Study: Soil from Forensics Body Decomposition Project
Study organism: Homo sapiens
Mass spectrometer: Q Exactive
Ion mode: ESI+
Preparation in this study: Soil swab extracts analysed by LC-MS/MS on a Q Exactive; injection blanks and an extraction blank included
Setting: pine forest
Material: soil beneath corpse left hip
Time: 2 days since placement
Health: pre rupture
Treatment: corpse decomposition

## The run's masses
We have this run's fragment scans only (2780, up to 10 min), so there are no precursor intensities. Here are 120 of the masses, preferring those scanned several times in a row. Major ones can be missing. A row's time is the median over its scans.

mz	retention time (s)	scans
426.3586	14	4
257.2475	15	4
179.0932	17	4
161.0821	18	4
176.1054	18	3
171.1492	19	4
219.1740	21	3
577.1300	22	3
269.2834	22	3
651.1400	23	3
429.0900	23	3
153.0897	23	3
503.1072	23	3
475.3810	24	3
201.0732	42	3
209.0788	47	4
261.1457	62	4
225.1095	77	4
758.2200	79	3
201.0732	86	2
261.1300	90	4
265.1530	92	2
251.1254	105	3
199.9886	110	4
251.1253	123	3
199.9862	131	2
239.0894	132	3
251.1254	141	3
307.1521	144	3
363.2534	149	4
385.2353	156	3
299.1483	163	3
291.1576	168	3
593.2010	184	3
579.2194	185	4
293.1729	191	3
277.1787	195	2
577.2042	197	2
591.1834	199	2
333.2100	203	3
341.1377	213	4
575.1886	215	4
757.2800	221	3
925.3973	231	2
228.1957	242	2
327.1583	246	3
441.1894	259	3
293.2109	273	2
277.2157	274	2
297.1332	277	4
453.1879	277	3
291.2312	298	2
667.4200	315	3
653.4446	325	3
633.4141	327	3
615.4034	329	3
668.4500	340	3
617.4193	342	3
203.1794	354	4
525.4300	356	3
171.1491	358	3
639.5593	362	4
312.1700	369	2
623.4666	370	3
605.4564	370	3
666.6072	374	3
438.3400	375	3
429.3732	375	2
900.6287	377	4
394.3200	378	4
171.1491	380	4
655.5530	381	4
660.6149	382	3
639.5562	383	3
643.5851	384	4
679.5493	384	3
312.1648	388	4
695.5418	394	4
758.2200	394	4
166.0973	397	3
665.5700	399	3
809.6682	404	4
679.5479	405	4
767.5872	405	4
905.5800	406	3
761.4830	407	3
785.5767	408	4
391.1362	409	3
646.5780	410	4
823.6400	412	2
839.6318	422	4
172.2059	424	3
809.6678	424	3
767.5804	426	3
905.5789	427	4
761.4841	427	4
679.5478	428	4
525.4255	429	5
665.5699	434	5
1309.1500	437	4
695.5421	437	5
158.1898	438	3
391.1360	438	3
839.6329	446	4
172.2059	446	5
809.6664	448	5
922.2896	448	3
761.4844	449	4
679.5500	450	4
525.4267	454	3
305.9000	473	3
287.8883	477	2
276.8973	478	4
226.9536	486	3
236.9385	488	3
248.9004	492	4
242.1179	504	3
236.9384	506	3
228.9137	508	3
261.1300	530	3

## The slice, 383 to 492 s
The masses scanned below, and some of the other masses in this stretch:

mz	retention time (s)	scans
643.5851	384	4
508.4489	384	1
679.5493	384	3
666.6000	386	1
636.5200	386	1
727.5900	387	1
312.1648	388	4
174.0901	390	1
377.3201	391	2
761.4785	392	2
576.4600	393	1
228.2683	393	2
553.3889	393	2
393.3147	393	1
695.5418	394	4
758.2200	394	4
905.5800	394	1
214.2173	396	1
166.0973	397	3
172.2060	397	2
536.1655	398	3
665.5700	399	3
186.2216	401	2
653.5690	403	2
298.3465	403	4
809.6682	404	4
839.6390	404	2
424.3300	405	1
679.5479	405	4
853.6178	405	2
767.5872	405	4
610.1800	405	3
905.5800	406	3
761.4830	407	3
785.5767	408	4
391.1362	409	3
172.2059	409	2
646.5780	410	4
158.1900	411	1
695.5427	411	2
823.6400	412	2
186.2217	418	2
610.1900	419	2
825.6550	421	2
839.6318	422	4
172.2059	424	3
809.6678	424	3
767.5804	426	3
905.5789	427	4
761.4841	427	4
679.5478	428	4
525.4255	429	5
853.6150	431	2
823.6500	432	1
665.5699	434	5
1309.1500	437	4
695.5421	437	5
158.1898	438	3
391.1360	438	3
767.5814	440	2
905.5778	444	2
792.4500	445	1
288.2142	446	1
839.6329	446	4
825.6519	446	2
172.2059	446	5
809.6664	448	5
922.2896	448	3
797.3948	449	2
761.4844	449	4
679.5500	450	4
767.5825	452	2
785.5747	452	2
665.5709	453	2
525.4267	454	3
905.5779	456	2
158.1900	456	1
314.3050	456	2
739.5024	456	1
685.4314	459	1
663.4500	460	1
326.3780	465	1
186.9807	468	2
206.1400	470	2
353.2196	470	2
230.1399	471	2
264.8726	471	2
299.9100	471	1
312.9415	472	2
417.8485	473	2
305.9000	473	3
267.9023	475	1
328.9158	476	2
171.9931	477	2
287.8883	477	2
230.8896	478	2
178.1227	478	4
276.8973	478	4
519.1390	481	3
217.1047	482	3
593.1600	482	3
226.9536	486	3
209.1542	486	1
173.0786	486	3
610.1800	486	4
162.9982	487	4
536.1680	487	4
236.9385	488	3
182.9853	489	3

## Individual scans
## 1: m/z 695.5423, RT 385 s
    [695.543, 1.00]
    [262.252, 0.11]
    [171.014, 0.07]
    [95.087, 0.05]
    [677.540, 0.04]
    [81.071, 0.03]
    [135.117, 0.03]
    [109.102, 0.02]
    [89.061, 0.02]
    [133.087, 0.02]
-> Reads as inorganic or metal-containing ion. A better scan would help confirm this.

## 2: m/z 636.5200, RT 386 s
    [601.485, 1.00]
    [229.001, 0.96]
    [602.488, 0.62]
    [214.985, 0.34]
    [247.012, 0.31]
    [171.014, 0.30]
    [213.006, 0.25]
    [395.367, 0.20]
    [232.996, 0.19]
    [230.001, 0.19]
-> Ion formula probably C38H70NO6+.

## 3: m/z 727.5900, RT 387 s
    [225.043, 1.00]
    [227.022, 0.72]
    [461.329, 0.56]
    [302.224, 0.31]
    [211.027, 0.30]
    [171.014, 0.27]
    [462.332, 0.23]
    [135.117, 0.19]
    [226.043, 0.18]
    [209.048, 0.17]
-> Fragments with one fitting formula: 135.117 C10H15+. No formula scored well. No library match.

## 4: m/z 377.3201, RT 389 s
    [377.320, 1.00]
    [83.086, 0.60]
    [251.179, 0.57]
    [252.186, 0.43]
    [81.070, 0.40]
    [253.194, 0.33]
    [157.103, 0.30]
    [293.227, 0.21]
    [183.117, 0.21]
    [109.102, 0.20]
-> The ion is C28H41+. Likely class: Steroids and steroid derivatives.
Peak assignments:
- 81.070 = C6H9+
- 83.086 = C6H11+
- 109.102 = C8H13+
- 183.117 = C14H15+
- 251.179 = C19H23+
- 253.194 = C19H25+
- 293.227 = C22H29+
- 377.320 = C28H41+ (precursor)
Structure candidates, most likely first:
- CC(C)C(C)C=CC(C)C1CCC2C3=CC=C4C=CCCC4(C)C3=CCC21C as [M+H]+ 0.10
- 1alpha-hydroxyvitamin D2, C=C1C(=CC=C2CCCC3(C)C2CCC3C(C)C=CC(C)C(C)C)CC(O)CC1O as [M+H-2H2O]+ 0.03
- other 0.87

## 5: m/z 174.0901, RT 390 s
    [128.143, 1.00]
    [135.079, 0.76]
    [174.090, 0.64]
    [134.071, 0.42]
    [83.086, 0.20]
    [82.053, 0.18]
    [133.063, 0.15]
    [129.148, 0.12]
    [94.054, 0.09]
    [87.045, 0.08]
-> Fragments with one fitting formula: 134.071 C7H8N3+, 83.086 C6H11+. No formula scored well. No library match.

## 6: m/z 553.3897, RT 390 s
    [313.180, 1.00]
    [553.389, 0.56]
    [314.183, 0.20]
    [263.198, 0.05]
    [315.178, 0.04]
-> C30H58NaO5S+; most likely C30H58O5S as [M+Na]+. No structure assigned.
Peak assignments:
- 263.198 = C15H28NaO2+
- 313.180 = C15H30NaO3S+
- 553.389 = C30H58NaO5S+ (precursor)
Structure candidates for C30H58O5S [M+Na]+, most likely first:
- Didodecyl 3,3'-sulphinylbispropionate, CCCCCCCCCCCCOC(=O)CC[S+]([O-])CCC(=O)OCCCCCCCCCCCC 0.37
- other 0.63

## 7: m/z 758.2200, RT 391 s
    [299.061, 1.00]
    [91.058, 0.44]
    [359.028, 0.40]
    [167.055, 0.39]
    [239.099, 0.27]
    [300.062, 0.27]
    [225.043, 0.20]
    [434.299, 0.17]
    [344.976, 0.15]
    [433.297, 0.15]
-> Reads as siloxane background ion.

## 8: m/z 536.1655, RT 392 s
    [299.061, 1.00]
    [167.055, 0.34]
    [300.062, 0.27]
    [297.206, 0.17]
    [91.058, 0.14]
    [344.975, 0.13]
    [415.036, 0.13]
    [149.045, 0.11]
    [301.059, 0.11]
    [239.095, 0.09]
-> Reads as siloxane background ion.

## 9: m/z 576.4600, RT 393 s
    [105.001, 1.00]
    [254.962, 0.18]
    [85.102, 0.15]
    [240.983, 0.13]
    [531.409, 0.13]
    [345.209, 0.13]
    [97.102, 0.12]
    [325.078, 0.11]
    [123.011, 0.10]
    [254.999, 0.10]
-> Fragments with one fitting formula: 97.102 C7H13+, 85.102 C6H13+. No formula scored well. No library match.

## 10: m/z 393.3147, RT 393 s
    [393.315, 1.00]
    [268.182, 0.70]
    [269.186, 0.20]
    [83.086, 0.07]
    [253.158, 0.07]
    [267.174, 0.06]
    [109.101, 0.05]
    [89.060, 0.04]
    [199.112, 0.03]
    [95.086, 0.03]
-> [M+H]+ of C28H40O; best candidate, uncertain: Ergosta-4,6,8(14),22-tetraen-3-one, CC(C)C(C)C=CC(C)C1CCC2=C3C=CC4=CC(=O)CCC4(C)C3CCC21C.
Peak assignments:
- 83.086 = C6H11+
- 109.101 = C8H13+
- 199.112 = C14H15O+
- 253.158 = C18H21O+
- 267.174 = C19H23O+
- 268.182 = C19H24O+•
- 393.315 = C28H41O+ (precursor)
Structure candidates for C28H40O [M+H]+, most likely first:
- Ergosta-4,6,8(14),22-tetraen-3-one, CC(C)C(C)C=CC(C)C1CCC2=C3C=CC4=CC(=O)CCC4(C)C3CCC21C 0.53
- other 0.47

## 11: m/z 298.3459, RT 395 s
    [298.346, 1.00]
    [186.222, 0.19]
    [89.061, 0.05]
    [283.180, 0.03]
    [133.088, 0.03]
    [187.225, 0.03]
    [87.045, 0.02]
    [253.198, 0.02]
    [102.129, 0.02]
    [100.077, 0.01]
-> Ion formula probably C20H44N+. Likely class: Organonitrogen compounds.
Peak assignments:
- 186.222 = C12H28N+
- 298.346 = C20H44N+ (precursor)

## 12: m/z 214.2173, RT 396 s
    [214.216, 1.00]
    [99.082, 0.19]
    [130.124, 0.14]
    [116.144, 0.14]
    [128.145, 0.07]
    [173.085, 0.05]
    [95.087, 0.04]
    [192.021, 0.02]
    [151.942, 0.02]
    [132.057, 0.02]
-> The ion is C13H28NO+. A better scan would help confirm this.

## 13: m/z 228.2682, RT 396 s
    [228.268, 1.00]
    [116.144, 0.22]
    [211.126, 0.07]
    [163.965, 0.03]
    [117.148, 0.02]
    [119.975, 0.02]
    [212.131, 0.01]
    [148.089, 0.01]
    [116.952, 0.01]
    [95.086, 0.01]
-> Ion formula probably C15H34N+. A better scan would help confirm this.
Peak assignments:
- 116.144 = C7H18N+
- 228.268 = C15H34N+ (precursor)

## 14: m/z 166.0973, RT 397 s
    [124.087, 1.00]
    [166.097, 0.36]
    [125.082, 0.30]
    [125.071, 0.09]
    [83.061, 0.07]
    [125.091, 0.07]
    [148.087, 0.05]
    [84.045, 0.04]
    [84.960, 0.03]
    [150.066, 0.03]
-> C8H12N3O+; most likely C8H11N3O as [M+H]+. No structure assigned.
Peak assignments:
- 83.061 = C4H7N2+
- 124.087 = C6H10N3+
- 125.071 = C6H9N2O+
- 148.087 = C8H10N3+
- 166.097 = C8H12N3O+ (precursor)
Structure candidates for C8H11N3O [M+H]+, most likely first:
- N-(2,5-dimethylpyrimidin-4-yl)acetamide, CC(=O)Nc1nc(C)ncc1C (in silico) 0.09
- CC(=O)Nc1cnc(C)nc1C (in silico) 0.04
- CC(=O)Nc1nc(C)cnc1C (in silico) 0.04
- other 0.83

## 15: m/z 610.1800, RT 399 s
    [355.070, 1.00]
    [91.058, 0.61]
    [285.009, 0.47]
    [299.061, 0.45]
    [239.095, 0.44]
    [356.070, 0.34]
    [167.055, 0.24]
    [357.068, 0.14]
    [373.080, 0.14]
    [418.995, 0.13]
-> Reads as siloxane background ion.

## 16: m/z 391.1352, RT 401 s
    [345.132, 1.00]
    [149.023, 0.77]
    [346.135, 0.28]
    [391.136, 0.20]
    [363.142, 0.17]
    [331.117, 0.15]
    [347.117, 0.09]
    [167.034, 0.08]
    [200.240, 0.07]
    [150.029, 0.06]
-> Mass differences fit CO to 363.142, CH2O2 to 345.132. No formula scored well. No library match.

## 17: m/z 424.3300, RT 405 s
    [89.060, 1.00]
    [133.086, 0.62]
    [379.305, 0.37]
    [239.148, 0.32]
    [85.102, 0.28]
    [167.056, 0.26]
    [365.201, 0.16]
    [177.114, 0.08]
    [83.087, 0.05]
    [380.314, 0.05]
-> Fragments with one fitting formula: 89.060 C4H9O2+, 85.102 C6H13+. No formula scored well. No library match.

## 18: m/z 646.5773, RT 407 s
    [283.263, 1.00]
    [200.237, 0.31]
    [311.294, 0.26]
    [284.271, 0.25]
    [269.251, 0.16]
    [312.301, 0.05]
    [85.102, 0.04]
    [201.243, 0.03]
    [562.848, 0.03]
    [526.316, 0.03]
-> Candidate ion formulas, none certain: C41H76NO4+ 0.70. Assuming C41H76NO4+: peaks explained: 311.294 C20H39O2+, 283.263 C18H35O2+, 200.237 C13H30N+. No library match.

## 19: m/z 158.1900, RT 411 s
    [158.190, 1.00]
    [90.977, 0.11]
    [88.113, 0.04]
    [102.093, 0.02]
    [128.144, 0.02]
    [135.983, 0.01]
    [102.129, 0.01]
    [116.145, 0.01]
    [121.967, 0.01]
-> The ion is C10H24N+. A better scan would help confirm this.

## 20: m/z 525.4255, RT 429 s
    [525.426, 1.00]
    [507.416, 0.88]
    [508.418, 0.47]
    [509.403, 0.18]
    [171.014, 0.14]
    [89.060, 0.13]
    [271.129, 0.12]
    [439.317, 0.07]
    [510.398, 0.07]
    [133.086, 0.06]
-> Mass differences fit H2O to 507.416. Fragments with one fitting formula: 133.086 C6H13O3+, 89.060 C4H9O2+. No formula scored well. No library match.

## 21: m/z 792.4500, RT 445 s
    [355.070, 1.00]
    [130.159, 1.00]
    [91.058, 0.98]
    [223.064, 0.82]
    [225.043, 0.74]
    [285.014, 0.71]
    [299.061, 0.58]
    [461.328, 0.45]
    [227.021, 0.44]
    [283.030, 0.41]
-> Reads as siloxane background ion.

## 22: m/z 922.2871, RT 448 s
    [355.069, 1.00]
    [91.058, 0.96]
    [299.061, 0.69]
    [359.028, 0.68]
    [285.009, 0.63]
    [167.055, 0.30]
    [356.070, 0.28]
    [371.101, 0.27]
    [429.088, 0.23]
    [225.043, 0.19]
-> Reads as siloxane background ion.

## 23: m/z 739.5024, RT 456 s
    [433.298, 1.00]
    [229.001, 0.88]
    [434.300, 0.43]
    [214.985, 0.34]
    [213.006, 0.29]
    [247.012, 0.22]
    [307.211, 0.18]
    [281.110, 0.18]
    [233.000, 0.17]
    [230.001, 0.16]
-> Candidate ion formulas, none certain: C40H72N2O8P+ 0.18. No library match.

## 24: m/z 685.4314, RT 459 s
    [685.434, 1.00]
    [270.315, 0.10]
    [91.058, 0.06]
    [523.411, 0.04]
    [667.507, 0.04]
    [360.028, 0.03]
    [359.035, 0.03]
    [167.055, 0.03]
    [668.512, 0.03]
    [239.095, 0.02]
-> Reads as siloxane background ion. A better scan would help confirm this.

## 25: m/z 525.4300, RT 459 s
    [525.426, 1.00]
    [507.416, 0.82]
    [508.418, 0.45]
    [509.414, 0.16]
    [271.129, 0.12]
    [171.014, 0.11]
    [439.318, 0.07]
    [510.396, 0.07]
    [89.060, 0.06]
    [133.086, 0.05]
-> Fragments with one fitting formula: 133.086 C6H13O3+, 89.060 C4H9O2+. No formula scored well. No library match.

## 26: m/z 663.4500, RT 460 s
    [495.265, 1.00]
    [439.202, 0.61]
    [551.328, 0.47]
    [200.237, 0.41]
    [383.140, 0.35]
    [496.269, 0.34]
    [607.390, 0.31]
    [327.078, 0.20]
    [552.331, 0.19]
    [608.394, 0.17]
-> C42H63O4P, seen as [M+H]+. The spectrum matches Tris(2,4-di-tert-butylphenyl)phosphate, CC(C)(C)c1ccc(OP(=O)(Oc2ccc(C(C)(C)C)cc2C(C)(C)C)Oc2ccc(C(C)(C)C)cc2C(C)(C)C)c(C(C)(C)C)c1 (MSI level 2). (Organic acids and derivatives / Organic phosphoric acids and derivatives).
Peak assignments:
- 327.078 = C18H16O4P+
- 383.140 = C22H24O4P+
- 439.202 = C26H32O4P+
- 495.265 = C30H40O4P+
- 551.328 = C34H48O4P+
- 607.390 = C38H56O4P+

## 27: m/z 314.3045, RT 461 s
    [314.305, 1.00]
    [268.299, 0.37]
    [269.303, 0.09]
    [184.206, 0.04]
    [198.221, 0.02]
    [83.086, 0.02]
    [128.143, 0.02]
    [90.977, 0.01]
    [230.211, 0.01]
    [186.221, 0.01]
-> C19H40NO2+; most likely C19H39NO2 as [M+H]+. No structure assigned. Likely class: Carboxylic acids and derivatives.
Peak assignments:
- 83.086 = C6H11+
- 128.143 = C8H18N+
- 184.206 = C12H26N+
- 198.221 = C13H28N+
- 268.299 = C18H38N+
- 314.305 = C19H40NO2+ (precursor)

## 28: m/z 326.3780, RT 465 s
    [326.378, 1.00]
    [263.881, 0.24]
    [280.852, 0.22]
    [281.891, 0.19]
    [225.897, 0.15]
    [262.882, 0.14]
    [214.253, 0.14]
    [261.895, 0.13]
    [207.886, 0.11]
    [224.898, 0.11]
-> Ion formula probably C22H48N+. This spectrum alone may not be enough to confirm it. Some main peaks are unassigned, so the spectrum may be mixed.

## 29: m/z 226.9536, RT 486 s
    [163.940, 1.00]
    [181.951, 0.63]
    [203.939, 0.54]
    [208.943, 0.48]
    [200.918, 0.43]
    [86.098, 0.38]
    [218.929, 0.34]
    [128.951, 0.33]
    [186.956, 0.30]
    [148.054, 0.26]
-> Reads as salt cluster ion.

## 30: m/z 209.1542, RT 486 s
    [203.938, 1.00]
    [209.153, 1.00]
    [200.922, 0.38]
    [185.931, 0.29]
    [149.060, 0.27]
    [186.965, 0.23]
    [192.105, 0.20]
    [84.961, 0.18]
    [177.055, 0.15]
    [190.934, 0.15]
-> Ion formula probably C13H21O2+. Some main peaks are unassigned, so the spectrum may be mixed.

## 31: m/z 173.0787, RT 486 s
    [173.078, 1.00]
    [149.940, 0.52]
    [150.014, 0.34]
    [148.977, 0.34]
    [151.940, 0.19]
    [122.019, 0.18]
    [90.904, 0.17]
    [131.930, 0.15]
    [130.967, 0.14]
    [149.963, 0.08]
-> Ion formula probably C6H14NaO4+. This spectrum alone may not be enough to confirm it. Some main peaks are unassigned, so the spectrum may be mixed.

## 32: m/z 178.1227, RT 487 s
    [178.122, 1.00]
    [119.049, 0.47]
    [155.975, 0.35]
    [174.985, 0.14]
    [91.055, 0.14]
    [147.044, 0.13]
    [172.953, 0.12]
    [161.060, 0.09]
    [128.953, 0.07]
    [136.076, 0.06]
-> Ion formula probably C11H16NO+.

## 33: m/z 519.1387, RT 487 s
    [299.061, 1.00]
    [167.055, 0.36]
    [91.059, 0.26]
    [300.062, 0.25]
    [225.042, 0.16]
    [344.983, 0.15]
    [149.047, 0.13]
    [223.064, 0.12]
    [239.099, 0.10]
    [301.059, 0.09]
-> Reads as siloxane background ion.

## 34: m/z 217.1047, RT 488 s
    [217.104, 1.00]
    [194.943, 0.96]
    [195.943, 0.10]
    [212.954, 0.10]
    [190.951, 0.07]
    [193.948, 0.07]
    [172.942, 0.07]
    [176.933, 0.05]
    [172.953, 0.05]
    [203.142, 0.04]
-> Reads as inorganic or metal-containing ion.

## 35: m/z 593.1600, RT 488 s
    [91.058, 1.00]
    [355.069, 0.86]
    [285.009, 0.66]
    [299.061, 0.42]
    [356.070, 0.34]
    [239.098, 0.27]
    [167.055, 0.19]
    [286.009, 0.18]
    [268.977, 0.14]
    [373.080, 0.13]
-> Reads as siloxane background ion.

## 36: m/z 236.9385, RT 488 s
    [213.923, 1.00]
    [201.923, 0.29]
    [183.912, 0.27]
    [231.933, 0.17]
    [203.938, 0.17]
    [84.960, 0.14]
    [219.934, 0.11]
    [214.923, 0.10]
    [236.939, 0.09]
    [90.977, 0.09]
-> Reads as inorganic or metal-containing ion.

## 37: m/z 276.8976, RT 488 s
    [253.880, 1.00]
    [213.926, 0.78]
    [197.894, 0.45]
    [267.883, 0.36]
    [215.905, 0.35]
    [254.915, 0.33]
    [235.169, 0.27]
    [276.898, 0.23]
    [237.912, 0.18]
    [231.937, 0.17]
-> Reads as inorganic or metal-containing ion.

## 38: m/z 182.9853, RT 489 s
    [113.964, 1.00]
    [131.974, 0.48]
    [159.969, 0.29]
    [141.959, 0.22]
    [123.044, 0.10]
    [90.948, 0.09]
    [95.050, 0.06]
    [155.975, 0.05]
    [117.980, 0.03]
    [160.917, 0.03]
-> Reads as inorganic or metal-containing ion.

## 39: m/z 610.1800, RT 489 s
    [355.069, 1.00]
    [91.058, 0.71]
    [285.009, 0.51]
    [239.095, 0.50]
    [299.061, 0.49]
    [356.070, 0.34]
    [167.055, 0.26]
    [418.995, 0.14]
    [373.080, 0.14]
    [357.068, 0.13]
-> Reads as siloxane background ion.

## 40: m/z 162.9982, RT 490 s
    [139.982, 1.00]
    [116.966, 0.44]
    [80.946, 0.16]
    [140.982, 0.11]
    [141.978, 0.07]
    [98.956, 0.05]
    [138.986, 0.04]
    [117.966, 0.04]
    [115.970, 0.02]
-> Reads as inorganic or metal-containing ion.

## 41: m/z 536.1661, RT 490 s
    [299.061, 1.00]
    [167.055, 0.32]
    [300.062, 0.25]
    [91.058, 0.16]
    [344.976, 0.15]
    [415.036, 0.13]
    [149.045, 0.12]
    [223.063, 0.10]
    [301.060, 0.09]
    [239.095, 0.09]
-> Reads as siloxane background ion.

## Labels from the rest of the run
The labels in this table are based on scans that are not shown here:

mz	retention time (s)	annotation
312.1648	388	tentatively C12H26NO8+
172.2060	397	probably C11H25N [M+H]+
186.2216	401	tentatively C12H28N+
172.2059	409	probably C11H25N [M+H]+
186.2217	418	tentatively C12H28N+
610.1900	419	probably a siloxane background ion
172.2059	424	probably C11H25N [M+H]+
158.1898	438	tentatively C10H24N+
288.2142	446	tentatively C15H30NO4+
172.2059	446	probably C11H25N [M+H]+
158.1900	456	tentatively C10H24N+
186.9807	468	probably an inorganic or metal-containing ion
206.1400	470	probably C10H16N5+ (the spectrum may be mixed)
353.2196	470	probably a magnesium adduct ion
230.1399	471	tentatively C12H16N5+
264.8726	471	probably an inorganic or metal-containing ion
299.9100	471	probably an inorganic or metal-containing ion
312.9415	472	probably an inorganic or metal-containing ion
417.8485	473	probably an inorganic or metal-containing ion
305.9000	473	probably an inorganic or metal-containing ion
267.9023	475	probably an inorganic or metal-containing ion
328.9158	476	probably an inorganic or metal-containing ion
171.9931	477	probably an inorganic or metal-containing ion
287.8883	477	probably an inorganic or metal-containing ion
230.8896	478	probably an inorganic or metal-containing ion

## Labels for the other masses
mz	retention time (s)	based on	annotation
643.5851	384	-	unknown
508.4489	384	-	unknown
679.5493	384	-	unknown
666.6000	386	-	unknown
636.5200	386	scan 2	tentatively C38H70NO6+
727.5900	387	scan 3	unknown
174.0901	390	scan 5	unknown
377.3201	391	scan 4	C28H41+
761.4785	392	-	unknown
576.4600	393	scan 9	unknown
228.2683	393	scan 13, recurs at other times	tentatively C15H34N+ (perhaps background, or a peak's tail)
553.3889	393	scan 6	probably C30H58O5S [M+Na]+
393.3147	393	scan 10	tentatively Ergosta-4,6,8(14),22-tetraen-3-one, C28H40O [M+H]+
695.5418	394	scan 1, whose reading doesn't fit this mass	unknown
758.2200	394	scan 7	probably a siloxane background ion
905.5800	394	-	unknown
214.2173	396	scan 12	probably C13H28NO+
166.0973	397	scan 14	probably C8H11N3O [M+H]+
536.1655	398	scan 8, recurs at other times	probably a siloxane background ion (perhaps background, or a peak's tail)
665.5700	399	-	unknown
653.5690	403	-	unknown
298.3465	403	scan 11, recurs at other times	tentatively C20H44N+ (perhaps background, or a peak's tail)
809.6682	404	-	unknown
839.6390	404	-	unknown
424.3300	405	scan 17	unknown
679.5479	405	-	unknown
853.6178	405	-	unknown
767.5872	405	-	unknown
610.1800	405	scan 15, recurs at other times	probably a siloxane background ion (perhaps background, or a peak's tail)
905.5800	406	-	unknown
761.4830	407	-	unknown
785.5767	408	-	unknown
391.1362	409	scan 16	unknown
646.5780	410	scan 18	unknown
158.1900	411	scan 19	probably C10H24N+
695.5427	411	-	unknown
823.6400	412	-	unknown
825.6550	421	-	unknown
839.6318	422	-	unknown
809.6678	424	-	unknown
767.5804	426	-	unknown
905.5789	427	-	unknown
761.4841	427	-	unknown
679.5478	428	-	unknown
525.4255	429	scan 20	unknown
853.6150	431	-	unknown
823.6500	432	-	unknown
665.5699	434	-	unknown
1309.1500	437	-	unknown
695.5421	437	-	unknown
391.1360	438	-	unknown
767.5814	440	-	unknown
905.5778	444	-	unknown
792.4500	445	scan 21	probably a siloxane background ion
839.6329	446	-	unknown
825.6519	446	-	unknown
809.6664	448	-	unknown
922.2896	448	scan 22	probably a siloxane background ion
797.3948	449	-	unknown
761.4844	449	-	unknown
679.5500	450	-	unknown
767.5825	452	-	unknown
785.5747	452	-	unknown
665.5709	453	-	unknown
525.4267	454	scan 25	unknown
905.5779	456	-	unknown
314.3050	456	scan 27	probably C19H39NO2 [M+H]+
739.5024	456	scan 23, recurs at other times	unknown (perhaps background, or a peak's tail)
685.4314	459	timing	probably [M+Na]+ of the molecule that gives 663.4500 (putatively Tris(2,4-di-tert-butylphenyl)phosphate), usually a lab contaminant
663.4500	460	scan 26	putatively Tris(2,4-di-tert-butylphenyl)phosphate, C42H63O4P [M+H]+, usually a lab contaminant
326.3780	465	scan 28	tentatively C22H48N+ (the spectrum may be mixed)
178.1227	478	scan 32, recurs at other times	tentatively C11H16NO+ (perhaps background, or a peak's tail)
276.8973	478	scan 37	probably an inorganic or metal-containing ion
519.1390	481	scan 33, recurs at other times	probably a siloxane background ion (perhaps background, or a peak's tail)
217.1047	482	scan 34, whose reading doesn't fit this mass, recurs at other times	unknown (perhaps background, or a peak's tail)
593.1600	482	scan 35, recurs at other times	probably a siloxane background ion (perhaps background, or a peak's tail)
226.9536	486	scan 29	probably a salt cluster ion
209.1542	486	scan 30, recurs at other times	tentatively C13H21O2+ (the spectrum may be mixed) (perhaps background, or a peak's tail)
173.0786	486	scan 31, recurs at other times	tentatively C6H14NaO4+ (the spectrum may be mixed) (perhaps background, or a peak's tail)
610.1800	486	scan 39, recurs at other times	probably a siloxane background ion (perhaps background, or a peak's tail)
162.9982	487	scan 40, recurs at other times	probably an inorganic or metal-containing ion (perhaps background, or a peak's tail)
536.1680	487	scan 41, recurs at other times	probably a siloxane background ion (perhaps background, or a peak's tail)
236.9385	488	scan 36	probably an inorganic or metal-containing ion
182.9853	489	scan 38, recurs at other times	probably an inorganic or metal-containing ion (perhaps background, or a peak's tail)

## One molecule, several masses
- At 460 s, 2 masses probably come from one molecule, putatively Tris(2,4-di-tert-butylphenyl)phosphate (C42H63O4P), usually a lab contaminant: 663.4500 [M+H]+ and 685.4314 [M+Na]+.